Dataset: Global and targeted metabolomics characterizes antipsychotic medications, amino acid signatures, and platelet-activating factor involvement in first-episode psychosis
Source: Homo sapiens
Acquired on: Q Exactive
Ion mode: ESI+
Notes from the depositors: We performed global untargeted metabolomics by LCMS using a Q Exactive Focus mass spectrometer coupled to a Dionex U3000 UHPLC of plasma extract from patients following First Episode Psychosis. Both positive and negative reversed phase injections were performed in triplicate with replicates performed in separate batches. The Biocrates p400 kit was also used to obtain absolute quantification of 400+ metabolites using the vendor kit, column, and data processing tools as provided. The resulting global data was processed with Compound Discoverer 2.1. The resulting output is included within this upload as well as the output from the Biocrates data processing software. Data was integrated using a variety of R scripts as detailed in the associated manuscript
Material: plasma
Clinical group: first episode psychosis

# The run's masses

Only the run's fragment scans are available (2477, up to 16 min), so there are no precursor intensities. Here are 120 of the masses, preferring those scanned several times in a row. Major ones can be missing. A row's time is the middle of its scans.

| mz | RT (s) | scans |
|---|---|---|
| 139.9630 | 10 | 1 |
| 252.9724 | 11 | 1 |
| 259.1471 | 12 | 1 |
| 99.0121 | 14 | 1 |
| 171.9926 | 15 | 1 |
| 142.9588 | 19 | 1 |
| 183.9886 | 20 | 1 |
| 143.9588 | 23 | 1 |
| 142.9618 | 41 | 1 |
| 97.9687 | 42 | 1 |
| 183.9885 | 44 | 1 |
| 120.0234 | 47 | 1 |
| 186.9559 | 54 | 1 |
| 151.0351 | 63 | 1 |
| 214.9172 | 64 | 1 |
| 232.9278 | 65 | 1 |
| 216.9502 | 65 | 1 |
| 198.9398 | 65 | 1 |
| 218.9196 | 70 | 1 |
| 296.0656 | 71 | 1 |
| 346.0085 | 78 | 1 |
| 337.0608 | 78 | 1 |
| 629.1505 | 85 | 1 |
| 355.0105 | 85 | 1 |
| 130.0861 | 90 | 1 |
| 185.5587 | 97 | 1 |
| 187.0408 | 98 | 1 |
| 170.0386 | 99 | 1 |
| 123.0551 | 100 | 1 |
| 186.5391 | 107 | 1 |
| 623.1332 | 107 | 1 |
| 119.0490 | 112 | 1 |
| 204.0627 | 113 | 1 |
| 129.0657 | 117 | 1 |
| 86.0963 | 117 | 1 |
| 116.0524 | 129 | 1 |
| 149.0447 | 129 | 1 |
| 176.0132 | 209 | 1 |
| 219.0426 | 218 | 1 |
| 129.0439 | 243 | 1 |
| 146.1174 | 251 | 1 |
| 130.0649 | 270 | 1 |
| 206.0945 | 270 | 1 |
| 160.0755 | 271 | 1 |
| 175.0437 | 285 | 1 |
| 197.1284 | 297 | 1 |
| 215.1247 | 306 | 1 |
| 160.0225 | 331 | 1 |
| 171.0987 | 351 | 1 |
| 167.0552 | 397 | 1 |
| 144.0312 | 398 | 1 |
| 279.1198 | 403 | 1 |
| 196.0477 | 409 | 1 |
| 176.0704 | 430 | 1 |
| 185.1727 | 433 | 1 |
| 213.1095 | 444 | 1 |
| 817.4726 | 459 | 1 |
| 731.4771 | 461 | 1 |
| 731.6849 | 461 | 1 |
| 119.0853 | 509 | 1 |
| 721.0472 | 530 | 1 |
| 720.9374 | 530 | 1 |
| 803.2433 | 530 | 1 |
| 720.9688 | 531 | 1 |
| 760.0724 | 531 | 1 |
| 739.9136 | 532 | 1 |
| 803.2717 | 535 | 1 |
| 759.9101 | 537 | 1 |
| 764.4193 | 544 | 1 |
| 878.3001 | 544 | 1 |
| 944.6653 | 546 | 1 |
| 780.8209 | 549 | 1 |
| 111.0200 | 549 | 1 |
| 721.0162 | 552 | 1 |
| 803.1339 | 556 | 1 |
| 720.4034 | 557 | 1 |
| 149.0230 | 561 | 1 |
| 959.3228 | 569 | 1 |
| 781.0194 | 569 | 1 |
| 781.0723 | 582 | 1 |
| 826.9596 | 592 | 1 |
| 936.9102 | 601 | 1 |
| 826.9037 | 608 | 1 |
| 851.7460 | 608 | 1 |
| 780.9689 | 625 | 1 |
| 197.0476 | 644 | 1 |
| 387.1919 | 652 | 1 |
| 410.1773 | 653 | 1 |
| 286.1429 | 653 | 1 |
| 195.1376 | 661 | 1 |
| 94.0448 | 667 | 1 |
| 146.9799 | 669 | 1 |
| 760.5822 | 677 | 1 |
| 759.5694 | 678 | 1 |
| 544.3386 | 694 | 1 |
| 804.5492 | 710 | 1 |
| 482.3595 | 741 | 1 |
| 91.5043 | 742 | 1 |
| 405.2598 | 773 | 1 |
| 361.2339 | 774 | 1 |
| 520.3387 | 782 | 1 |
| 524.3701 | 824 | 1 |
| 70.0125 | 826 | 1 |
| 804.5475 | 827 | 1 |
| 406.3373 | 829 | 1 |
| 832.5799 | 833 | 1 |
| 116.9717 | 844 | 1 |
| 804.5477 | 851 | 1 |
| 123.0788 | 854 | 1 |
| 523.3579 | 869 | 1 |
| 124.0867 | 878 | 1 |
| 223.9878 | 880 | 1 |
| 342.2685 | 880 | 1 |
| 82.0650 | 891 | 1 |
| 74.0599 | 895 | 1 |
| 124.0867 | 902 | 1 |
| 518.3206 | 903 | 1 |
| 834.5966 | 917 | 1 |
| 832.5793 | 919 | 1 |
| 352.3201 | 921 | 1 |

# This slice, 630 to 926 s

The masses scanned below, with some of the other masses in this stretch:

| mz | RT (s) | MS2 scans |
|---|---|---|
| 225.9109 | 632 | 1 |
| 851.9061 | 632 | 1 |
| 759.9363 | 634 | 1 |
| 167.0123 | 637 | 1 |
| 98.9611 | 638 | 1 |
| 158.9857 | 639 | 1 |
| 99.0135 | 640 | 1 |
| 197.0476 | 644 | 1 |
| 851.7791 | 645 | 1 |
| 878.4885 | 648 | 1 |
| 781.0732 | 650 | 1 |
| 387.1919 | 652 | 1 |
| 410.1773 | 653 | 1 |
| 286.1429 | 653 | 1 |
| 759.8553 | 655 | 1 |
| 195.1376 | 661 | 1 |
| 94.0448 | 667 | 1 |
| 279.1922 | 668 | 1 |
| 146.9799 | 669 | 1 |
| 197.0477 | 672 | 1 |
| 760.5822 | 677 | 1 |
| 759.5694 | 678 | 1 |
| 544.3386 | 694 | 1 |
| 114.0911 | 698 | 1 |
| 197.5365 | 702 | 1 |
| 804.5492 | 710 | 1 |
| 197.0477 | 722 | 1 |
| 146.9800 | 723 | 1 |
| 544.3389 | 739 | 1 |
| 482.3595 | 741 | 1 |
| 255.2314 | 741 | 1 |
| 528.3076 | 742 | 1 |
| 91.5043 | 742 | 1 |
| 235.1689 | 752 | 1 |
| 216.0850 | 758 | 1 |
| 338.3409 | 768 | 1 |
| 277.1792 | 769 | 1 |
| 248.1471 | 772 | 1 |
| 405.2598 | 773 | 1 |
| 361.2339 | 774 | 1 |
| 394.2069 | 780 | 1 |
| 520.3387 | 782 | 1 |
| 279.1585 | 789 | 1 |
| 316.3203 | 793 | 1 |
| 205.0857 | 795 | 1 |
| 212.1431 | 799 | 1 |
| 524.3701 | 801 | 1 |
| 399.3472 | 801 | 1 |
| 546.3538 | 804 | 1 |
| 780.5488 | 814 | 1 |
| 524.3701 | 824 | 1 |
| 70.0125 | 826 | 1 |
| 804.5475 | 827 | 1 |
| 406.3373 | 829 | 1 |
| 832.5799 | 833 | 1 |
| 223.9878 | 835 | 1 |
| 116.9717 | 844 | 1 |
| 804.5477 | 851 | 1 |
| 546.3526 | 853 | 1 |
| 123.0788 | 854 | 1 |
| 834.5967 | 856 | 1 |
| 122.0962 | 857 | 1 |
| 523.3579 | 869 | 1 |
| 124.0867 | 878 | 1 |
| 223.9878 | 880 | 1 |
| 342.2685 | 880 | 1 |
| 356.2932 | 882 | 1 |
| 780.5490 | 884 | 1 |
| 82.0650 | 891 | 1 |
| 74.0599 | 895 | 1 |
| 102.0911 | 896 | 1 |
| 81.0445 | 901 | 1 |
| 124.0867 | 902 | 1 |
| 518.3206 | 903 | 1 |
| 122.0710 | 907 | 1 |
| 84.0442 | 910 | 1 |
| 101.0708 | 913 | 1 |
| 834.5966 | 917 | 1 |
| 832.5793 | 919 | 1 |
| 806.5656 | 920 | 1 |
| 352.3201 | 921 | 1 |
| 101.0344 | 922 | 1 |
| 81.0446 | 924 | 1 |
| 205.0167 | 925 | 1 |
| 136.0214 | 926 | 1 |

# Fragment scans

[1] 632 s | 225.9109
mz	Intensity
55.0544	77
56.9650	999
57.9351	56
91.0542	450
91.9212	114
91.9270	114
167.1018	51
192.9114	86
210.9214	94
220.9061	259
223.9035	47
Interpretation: Reads as inorganic or metal-containing ion. Confidence 0.80.

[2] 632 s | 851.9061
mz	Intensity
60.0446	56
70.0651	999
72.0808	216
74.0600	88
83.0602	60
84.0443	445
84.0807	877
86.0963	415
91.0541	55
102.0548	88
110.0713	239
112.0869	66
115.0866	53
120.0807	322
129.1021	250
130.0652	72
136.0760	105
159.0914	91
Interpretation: By mass alone: 159.0914 C10H11N2+, 136.0760 C8H10NO+, 130.0652 C9H8N+, 129.1021 C6H13N2O+, 120.0807 C8H10N+, 115.0866 C5H11N2O+, 102.0548 C4H8NO2+, 91.0541 C7H7+, 86.0963 C5H12N+, 84.0807 C5H10N+, 84.0443 C4H6NO+, 83.0602 C4H7N2+, 74.0600 C3H8NO+, 72.0808 C4H10N+, 70.0651 C4H8N+, 60.0446 C2H6NO+. Commonly read as 120.0807 (phenylalanine immonium), 86.0963 (leucine or isoleucine immonium), 84.0807 (lysine or pipecolate immonium), though other structures fit. No formula scored well. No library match.

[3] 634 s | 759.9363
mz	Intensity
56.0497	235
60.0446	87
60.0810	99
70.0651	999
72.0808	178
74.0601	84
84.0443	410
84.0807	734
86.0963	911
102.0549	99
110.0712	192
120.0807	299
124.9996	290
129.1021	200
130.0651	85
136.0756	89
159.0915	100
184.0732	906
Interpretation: By mass alone: 159.0915 C10H11N2+, 136.0756 C8H10NO+, 130.0651 C9H8N+, 129.1021 C6H13N2O+, 120.0807 C8H10N+, 110.0712 C5H8N3+, 102.0549 C4H8NO2+, 86.0963 C5H12N+, 84.0807 C5H10N+, 84.0443 C4H6NO+, 74.0601 C3H8NO+, 72.0808 C4H10N+, 70.0651 C4H8N+, 60.0810 C3H10N+, 60.0446 C2H6NO+, 56.0497 C3H6N+. Commonly read as 120.0807 (phenylalanine immonium), 110.0712 (histidine immonium), 84.0807 (lysine or pipecolate immonium), though other structures fit. No formula scored well. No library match.

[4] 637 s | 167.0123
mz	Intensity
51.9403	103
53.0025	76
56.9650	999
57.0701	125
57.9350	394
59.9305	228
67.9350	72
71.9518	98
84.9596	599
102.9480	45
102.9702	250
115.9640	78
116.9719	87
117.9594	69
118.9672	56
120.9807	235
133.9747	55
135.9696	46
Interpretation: Reads as inorganic or metal-containing ion. Confidence 0.80.

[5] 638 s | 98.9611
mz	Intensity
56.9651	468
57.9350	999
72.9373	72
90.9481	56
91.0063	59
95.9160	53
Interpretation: Reads as inorganic or metal-containing ion. Confidence 0.80.

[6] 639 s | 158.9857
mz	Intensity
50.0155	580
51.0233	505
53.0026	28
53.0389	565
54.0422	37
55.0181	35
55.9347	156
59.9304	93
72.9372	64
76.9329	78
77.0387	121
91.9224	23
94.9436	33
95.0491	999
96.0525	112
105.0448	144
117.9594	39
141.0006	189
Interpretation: By mass alone: 51.0233 C4H3+. No formula scored well. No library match.

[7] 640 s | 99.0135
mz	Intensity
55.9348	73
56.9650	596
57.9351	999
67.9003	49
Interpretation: Reads as inorganic or metal-containing ion. Confidence 0.65.

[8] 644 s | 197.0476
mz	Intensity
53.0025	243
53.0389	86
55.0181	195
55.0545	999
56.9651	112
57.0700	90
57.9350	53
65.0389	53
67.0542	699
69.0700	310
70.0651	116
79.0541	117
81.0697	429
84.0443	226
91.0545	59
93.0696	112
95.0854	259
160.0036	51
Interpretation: By mass alone: 93.0696 C7H9+, 91.0545 C7H7+, 84.0443 C4H6NO+, 81.0697 C6H9+, 79.0541 C6H7+, 70.0651 C4H8N+, 69.0700 C5H9+, 67.0542 C5H7+, 65.0389 C5H5+, 57.0700 C4H9+, 55.0545 C4H7+, 55.0181 C3H3O+, 53.0389 C4H5+. Commonly read as 84.0443 (glutamate or glutamine fragment), though other structures fit. No formula scored well. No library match.

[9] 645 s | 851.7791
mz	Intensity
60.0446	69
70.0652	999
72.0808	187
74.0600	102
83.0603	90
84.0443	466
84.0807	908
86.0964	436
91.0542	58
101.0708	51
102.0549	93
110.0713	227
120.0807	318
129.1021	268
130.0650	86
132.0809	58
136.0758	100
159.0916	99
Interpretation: By mass alone: 159.0916 C10H11N2+, 136.0758 C8H10NO+, 132.0809 C9H10N+, 130.0650 C9H8N+, 129.1021 C6H13N2O+, 120.0807 C8H10N+, 102.0549 C4H8NO2+, 101.0708 C4H9N2O+, 91.0542 C7H7+, 86.0964 C5H12N+, 84.0807 C5H10N+, 84.0443 C4H6NO+, 83.0603 C4H7N2+, 74.0600 C3H8NO+, 72.0808 C4H10N+, 70.0652 C4H8N+, 60.0446 C2H6NO+. Commonly read as 120.0807 (phenylalanine immonium), 86.0964 (leucine or isoleucine immonium), 84.0807 (lysine or pipecolate immonium), though other structures fit. No formula scored well. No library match.

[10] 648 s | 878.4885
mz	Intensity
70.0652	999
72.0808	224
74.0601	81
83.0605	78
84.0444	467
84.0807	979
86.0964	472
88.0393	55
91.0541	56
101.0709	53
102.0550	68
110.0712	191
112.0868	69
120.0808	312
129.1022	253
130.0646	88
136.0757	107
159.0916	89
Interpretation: By mass alone: 159.0916 C10H11N2+, 136.0757 C8H10NO+, 130.0646 C9H8N+, 129.1022 C6H13N2O+, 120.0808 C8H10N+, 112.0868 C5H10N3+, 110.0712 C5H8N3+, 102.0550 C4H8NO2+, 101.0709 C4H9N2O+, 91.0541 C7H7+, 88.0393 C3H6NO2+, 86.0964 C5H12N+, 84.0807 C5H10N+, 84.0444 C4H6NO+, 83.0605 C4H7N2+, 74.0601 C3H8NO+, 72.0808 C4H10N+, 70.0652 C4H8N+. Commonly read as 120.0808 (phenylalanine immonium), 110.0712 (histidine immonium), 86.0964 (leucine or isoleucine immonium), though other structures fit. No formula scored well. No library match.

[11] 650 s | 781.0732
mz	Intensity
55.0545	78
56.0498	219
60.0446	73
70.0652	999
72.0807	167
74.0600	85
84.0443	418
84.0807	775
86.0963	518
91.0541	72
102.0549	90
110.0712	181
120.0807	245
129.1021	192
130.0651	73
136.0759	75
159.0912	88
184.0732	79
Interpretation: By mass alone: 159.0912 C10H11N2+, 136.0759 C8H10NO+, 130.0651 C9H8N+, 129.1021 C6H13N2O+, 120.0807 C8H10N+, 110.0712 C5H8N3+, 102.0549 C4H8NO2+, 91.0541 C7H7+, 86.0963 C5H12N+, 84.0807 C5H10N+, 84.0443 C4H6NO+, 74.0600 C3H8NO+, 72.0807 C4H10N+, 70.0652 C4H8N+, 60.0446 C2H6NO+, 56.0498 C3H6N+, 55.0545 C4H7+. Commonly read as 120.0807 (phenylalanine immonium), 110.0712 (histidine immonium), 84.0807 (lysine or pipecolate immonium), though other structures fit. No formula scored well. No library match.

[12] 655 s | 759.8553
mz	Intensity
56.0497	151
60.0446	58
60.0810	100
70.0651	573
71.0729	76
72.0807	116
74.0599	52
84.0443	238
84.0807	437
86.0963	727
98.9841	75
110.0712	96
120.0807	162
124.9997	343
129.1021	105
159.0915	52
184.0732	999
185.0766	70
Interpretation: By mass alone: 159.0915 C10H11N2+, 129.1021 C6H13N2O+, 120.0807 C8H10N+, 110.0712 C5H8N3+, 86.0963 C5H12N+, 84.0807 C5H10N+, 84.0443 C4H6NO+, 74.0599 C3H8NO+, 72.0807 C4H10N+, 70.0651 C4H8N+, 60.0810 C3H10N+, 60.0446 C2H6NO+, 56.0497 C3H6N+. Commonly read as 120.0807 (phenylalanine immonium), 84.0807 (lysine or pipecolate immonium), 84.0443 (glutamate or glutamine fragment), though other structures fit. No formula scored well. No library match.

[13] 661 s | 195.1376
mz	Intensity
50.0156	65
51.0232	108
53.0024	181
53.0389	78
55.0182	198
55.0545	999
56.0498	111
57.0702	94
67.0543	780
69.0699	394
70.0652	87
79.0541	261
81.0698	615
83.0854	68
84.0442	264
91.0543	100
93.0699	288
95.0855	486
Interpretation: Composition C12H19O2+; not identified further. Confidence 1.00.
Peak assignments:
  95.0855 = C7H11+
  93.0699 = C7H9+
  91.0543 = C7H7+
  83.0854 = C6H11+
  81.0698 = C6H9+
  79.0541 = C6H7+
  69.0699 = C5H9+
  67.0543 = C5H7+
  57.0702 = C4H9+
  55.0545 = C4H7+
  55.0182 = C3H3O+
  53.0389 = C4H5+
  53.0024 = C3HO+
  51.0232 = C4H3+

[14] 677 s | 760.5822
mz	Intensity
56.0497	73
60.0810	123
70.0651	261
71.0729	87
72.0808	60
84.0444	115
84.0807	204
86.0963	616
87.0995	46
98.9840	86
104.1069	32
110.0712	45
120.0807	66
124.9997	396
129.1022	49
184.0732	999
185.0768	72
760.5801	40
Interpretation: Level 3: PC 34:1 | C42H82NO8P | [M+H]+.
Peak assignments:
  760.5801 = precursor
  184.0732 = C5H15NO4P+
  124.9997 = C2H6O4P+
  120.0807 = C8H10N+
  98.9840 = H4O4P+
  86.0963 = C5H12N+
  84.0807 = C5H10N+
  84.0444 = C4H6NO+
  72.0808 = C4H10N+
  70.0651 = C4H8N+
  60.0810 = C3H10N+
  56.0497 = C3H6N+

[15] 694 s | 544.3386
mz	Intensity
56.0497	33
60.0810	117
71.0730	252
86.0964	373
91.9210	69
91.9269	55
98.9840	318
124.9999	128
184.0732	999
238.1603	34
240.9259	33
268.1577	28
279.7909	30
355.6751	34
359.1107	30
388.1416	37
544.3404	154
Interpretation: Composition C28H51NO7P+; not identified further. Confidence 0.99. Likely class: Glycerophospholipids.
Peak assignments:
  544.3404 = precursor
  184.0732 = C5H15NO4P+
  124.9999 = C2H6O4P+
  98.9840 = H4O4P+
  86.0964 = C5H12N+
  60.0810 = C3H10N+

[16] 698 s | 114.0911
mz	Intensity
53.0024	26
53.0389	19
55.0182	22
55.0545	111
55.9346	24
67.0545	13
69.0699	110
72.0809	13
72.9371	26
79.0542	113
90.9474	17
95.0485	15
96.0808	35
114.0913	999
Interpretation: Composition C6H12NO+; not identified further. Confidence 1.00.
Peak assignments:
  114.0913 = precursor
  96.0808 = C6H10N+
  79.0542 = C6H7+
  72.0809 = C4H10N+
  69.0699 = C5H9+
  67.0545 = C5H7+
  55.0545 = C4H7+
  55.0182 = C3H3O+
  53.0389 = C4H5+
  53.0024 = C3HO+

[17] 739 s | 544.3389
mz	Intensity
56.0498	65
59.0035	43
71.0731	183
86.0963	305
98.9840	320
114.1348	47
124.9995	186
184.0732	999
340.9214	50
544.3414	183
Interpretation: Composition C28H51NO7P+; not identified further. Confidence 0.99. Likely class: Glycerophospholipids.
Peak assignments:
  544.3414 = precursor
  184.0732 = C5H15NO4P+
  124.9995 = C2H6O4P+
  98.9840 = H4O4P+
  86.0963 = C5H12N+
  56.0498 = C3H6N+

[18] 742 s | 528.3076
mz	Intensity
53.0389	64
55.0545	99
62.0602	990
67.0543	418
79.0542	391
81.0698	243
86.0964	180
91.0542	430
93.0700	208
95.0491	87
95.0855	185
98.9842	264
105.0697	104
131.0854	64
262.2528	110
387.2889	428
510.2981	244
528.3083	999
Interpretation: Fragments are those of a lysophosphatidylethanolamine. Mass fits LPE 22:5, C27H46NO7P, as [M+H]+.
Peak assignments:
  528.3083 = precursor
  510.2981 = C27H45NO6P+
  387.2889 = C25H39O3+
  262.2528 = C18H32N+
  131.0854 = C10H11+
  105.0697 = C8H9+
  98.9842 = H4O4P+
  95.0855 = C7H11+
  95.0491 = C6H7O+
  93.0700 = C7H9+
  91.0542 = C7H7+
  81.0698 = C6H9+
  79.0542 = C6H7+
  67.0543 = C5H7+
  62.0602 = C2H8NO+
  55.0545 = C4H7+
  53.0389 = C4H5+

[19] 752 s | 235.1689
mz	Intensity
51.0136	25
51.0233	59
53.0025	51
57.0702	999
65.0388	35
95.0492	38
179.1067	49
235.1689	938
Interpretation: Composition C15H23O2+; not identified further. Confidence 1.00.
Peak assignments:
  235.1689 = precursor
  179.1067 = C11H15O2+
  57.0702 = C4H9+
  53.0025 = C3HO+
  51.0233 = C4H3+

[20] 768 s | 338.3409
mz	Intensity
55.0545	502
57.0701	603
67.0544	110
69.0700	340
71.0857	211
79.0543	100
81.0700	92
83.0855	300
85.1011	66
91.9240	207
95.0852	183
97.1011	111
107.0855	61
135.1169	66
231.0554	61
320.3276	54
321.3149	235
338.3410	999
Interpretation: Composition C22H44NO+; not identified further. Confidence 1.00.
Peak assignments:
  338.3410 = precursor
  321.3149 = C22H41O+
  135.1169 = C10H15+
  107.0855 = C8H11+
  97.1011 = C7H13+
  95.0852 = C7H11+
  85.1011 = C6H13+
  83.0855 = C6H11+
  81.0700 = C6H9+
  79.0543 = C6H7+
  71.0857 = C5H11+
  69.0700 = C5H9+
  67.0544 = C5H7+
  57.0701 = C4H9+
  55.0545 = C4H7+

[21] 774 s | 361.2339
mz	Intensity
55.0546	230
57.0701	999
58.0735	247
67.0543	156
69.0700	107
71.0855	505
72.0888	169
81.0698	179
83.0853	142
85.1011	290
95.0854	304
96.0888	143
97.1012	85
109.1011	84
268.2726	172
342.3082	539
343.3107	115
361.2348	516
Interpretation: Composition C20H34NaO4+; not identified further. This ion alone may not settle the call. Confidence 0.96.
Peak assignments:
  361.2348 = precursor
  109.1011 = C8H13+
  97.1012 = C7H13+
  95.0854 = C7H11+
  85.1011 = C6H13+
  83.0853 = C6H11+
  81.0698 = C6H9+
  71.0855 = C5H11+
  69.0700 = C5H9+
  67.0543 = C5H7+
  57.0701 = C4H9+
  55.0546 = C4H7+

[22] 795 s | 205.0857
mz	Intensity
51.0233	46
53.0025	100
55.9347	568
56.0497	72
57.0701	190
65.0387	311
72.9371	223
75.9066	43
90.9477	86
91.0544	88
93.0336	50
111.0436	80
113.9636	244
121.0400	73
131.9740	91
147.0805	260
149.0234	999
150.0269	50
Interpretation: Composition C12H13O3+; not identified further. Confidence 0.97.
Ranked candidates for C12H14O4 [M+H-H2O]+:
  Monobutyl phthalate, CCCCOC(=O)c1ccccc1C(=O)O 0.14
  Diethyl phthalate, CCOC(=O)c1ccccc1C(=O)OCC 0.06
  none of these 0.80
Peak assignments:
  149.0234 = C8H5O3+
  147.0805 = C10H11O+
  111.0436 = C6H7O2+
  93.0336 = C6H5O+
  91.0544 = C7H7+
  65.0387 = C5H5+
  57.0701 = C4H9+
  53.0025 = C3HO+
  51.0233 = C4H3+

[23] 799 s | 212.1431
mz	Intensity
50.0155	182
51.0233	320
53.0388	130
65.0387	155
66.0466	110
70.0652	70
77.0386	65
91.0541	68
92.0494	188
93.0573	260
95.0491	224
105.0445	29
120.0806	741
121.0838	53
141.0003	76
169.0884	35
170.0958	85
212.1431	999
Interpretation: Composition C15H18N+; not identified further. Confidence 0.99. Likely class: Benzene and substituted derivatives.
Peak assignments:
  212.1431 = precursor
  170.0958 = C12H12N+
  120.0806 = C8H10N+
  93.0573 = C6H7N+•
  92.0494 = C6H6N+
  91.0541 = C7H7+
  77.0386 = C6H5+
  70.0652 = C4H8N+
  65.0387 = C5H5+
  53.0388 = C4H5+
  51.0233 = C4H3+
  50.0155 = C4H2+•

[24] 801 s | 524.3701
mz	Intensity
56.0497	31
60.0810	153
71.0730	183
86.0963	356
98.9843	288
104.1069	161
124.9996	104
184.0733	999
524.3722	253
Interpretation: LPC 18:0, C26H54NO7P, [M+H]+; lysophosphatidylcholine by its class-specific fragments.
Peak assignments:
  524.3722 = precursor
  184.0733 = C5H15NO4P+
  124.9996 = C2H6O4P+
  104.1069 = C5H14NO+
  98.9843 = H4O4P+
  86.0963 = C5H12N+
  60.0810 = C3H10N+

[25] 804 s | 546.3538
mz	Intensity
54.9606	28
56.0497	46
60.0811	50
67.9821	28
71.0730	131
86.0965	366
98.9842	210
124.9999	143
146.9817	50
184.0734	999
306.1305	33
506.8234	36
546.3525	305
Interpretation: Elutes with scan 24, and the two masses fit one molecule, C26H54NO7P, as [M+H]+ there and [M+Na]+ here. The ion is then C26H54NNaO7P+.
Peak assignments:
  546.3525 = precursor
  146.9817 = C2H5NaO4P+
  86.0965 = C5H12N+
  60.0811 = C3H10N+
  56.0497 = C3H6N+

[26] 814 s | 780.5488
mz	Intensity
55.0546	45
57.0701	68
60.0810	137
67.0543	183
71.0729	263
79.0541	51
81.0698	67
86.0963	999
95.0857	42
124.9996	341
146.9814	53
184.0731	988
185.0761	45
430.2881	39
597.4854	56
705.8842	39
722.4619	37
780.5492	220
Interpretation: Composition C44H79NO8P+; not identified further. Confidence 1.00. Likely class: Glycerophospholipids.
Peak assignments:
  780.5492 = precursor
  184.0731 = C5H15NO4P+
  124.9996 = C2H6O4P+
  95.0857 = C7H11+
  86.0963 = C5H12N+
  81.0698 = C6H9+
  79.0541 = C6H7+
  67.0543 = C5H7+
  60.0810 = C3H10N+
  57.0701 = C4H9+
  55.0546 = C4H7+

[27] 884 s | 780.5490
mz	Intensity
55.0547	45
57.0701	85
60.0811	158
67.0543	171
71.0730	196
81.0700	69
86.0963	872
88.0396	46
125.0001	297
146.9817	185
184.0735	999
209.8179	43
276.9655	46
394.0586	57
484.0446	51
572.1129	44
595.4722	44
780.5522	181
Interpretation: Composition C42H80NNaO8P+; not identified further. Confidence 0.98. Likely class: Glycerophospholipids. This ion alone may not settle the call.
Peak assignments:
  780.5522 = precursor
  146.9817 = C2H5NaO4P+
  88.0396 = C3H6NO2+
  86.0963 = C5H12N+
  81.0700 = C6H9+
  67.0543 = C5H7+
  60.0811 = C3H10N+
  57.0701 = C4H9+
  55.0547 = C4H7+

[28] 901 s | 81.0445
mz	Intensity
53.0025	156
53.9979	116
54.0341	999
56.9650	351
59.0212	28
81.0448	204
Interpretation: Composition C4H5N2+; not identified further. May be an in-source fragment. Confidence 0.91.
Peak assignments:
  81.0448 = precursor
  54.0341 = C3H4N+

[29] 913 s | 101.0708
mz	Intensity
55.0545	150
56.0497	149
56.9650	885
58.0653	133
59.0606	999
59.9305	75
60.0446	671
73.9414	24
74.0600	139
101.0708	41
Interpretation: Composition C4H9N2O+; not identified further. Confidence 0.95.
Peak assignments:
  101.0708 = precursor
  74.0600 = C3H8NO+
  60.0446 = C2H6NO+
  59.0606 = C2H7N2+
  58.0653 = C3H8N+
  56.0497 = C3H6N+

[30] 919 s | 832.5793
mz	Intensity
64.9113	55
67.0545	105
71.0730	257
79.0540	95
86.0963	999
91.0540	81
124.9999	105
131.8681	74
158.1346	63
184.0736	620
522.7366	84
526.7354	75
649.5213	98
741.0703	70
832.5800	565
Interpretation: Fragments are those of a phosphatidylcholine. Mass fits PC 40:7, C48H82NO8P, as [M+H]+.
Peak assignments:
  832.5800 = precursor
  184.0736 = C5H15NO4P+
  124.9999 = C2H6O4P+
  91.0540 = C7H7+
  86.0963 = C5H12N+
  79.0540 = C6H7+
  67.0545 = C5H7+

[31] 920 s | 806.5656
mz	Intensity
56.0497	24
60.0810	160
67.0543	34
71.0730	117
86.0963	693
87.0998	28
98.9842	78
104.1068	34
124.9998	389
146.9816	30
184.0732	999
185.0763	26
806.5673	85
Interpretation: Lipid PC 38:6 (C46H80NO8P, [M+H]+); chains and positions are not fixed. Confidence 0.92.
Peak assignments:
  806.5673 = precursor
  184.0732 = C5H15NO4P+
  124.9998 = C2H6O4P+
  98.9842 = H4O4P+
  86.0963 = C5H12N+
  60.0810 = C3H10N+

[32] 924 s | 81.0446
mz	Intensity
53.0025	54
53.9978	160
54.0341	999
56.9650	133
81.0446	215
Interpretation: Composition C4H5N2+; not identified further. May be an in-source fragment. Confidence 0.98.
Peak assignments:
  81.0446 = precursor
  54.0341 = C3H4N+

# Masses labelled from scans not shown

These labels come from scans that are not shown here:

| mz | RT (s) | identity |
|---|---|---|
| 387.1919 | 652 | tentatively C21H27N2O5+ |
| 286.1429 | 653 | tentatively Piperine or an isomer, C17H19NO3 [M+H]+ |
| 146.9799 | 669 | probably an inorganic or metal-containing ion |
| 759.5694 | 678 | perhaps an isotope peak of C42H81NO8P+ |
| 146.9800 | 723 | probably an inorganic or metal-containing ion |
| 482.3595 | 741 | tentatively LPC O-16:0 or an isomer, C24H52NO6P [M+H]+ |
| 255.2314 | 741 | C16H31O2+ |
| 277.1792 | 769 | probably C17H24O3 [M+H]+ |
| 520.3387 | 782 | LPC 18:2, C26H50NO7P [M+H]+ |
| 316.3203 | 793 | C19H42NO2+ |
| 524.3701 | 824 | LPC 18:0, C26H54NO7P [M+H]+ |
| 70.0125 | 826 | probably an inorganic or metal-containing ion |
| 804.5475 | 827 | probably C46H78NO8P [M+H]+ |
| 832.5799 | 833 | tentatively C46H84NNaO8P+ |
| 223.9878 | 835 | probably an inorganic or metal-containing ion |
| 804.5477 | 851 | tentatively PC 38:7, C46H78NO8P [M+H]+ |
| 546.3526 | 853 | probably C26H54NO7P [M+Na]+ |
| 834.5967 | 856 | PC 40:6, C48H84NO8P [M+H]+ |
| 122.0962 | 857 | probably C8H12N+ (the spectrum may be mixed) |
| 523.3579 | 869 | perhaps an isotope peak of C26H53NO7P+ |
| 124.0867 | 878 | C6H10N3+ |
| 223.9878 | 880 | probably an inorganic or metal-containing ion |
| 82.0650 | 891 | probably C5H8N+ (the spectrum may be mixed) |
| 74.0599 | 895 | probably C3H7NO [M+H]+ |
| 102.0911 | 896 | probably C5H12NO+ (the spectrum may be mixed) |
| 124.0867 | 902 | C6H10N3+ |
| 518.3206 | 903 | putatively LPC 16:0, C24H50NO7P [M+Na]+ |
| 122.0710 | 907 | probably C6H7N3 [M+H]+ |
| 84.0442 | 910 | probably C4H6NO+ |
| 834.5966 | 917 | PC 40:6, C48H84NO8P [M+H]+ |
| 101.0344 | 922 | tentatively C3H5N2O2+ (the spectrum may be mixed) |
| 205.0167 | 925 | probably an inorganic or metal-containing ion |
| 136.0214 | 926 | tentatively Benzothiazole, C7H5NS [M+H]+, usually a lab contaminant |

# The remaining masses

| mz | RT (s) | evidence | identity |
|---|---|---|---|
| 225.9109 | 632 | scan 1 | probably an inorganic or metal-containing ion |
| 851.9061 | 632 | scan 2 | unknown |
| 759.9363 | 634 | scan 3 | unknown |
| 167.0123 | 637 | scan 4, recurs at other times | probably an inorganic or metal-containing ion (perhaps background, or a peak's tail) |
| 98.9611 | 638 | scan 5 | probably an inorganic or metal-containing ion |
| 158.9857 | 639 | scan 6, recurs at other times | unknown (perhaps background, or a peak's tail) |
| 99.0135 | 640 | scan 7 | probably an inorganic or metal-containing ion |
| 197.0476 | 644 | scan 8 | unknown |
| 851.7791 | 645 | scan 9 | unknown |
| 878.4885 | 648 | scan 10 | unknown |
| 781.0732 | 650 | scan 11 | unknown |
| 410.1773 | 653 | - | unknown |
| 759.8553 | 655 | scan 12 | unknown |
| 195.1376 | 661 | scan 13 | C12H19O2+ |
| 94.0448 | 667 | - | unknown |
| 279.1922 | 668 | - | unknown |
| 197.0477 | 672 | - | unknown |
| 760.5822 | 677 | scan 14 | PC 34:1, C42H82NO8P [M+H]+ |
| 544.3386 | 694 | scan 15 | C28H51NO7P+ |
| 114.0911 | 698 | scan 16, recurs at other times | C6H12NO+ (perhaps background, or a peak's tail) |
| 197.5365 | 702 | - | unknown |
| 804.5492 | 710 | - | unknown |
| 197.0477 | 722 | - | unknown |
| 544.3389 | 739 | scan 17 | C28H51NO7P+ |
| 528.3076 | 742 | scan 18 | LPE 22:5, C27H46NO7P [M+H]+ |
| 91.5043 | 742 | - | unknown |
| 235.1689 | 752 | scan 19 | C15H23O2+ |
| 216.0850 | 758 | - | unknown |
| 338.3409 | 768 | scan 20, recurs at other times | C22H44NO+ (perhaps background, or a peak's tail) |
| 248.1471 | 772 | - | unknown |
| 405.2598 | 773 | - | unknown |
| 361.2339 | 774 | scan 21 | probably C20H34NaO4+ |
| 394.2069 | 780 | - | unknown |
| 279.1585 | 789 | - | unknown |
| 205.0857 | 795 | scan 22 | C12H13O3+ |
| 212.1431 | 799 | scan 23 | C15H18N+ |
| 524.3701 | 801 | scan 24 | LPC 18:0, C26H54NO7P [M+H]+ |
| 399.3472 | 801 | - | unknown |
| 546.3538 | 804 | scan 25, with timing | probably [M+Na]+ of the molecule that gives 524.3701 (LPC 18:0) |
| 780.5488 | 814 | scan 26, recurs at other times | C44H79NO8P+ (perhaps background, or a peak's tail) |
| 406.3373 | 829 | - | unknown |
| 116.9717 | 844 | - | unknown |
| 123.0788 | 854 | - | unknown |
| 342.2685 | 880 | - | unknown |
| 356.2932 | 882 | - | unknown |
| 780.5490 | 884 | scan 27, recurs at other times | probably C42H80NNaO8P+ (perhaps background, or a peak's tail) |
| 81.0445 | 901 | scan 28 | probably C4H5N2+ |
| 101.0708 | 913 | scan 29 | C4H9N2O+ |
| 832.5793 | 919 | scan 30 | PC 40:7, C48H82NO8P [M+H]+ |
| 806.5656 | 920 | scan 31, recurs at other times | PC 38:6, C46H80NO8P [M+H]+ (perhaps background, or a peak's tail) |
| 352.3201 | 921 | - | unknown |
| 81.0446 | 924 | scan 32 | probably C4H5N2+ |

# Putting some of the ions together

- At 801 s, 2 masses probably come from one molecule, LPC 18:0 (C26H54NO7P): 524.3701 [M+H]+ and 546.3538 [M+Na]+.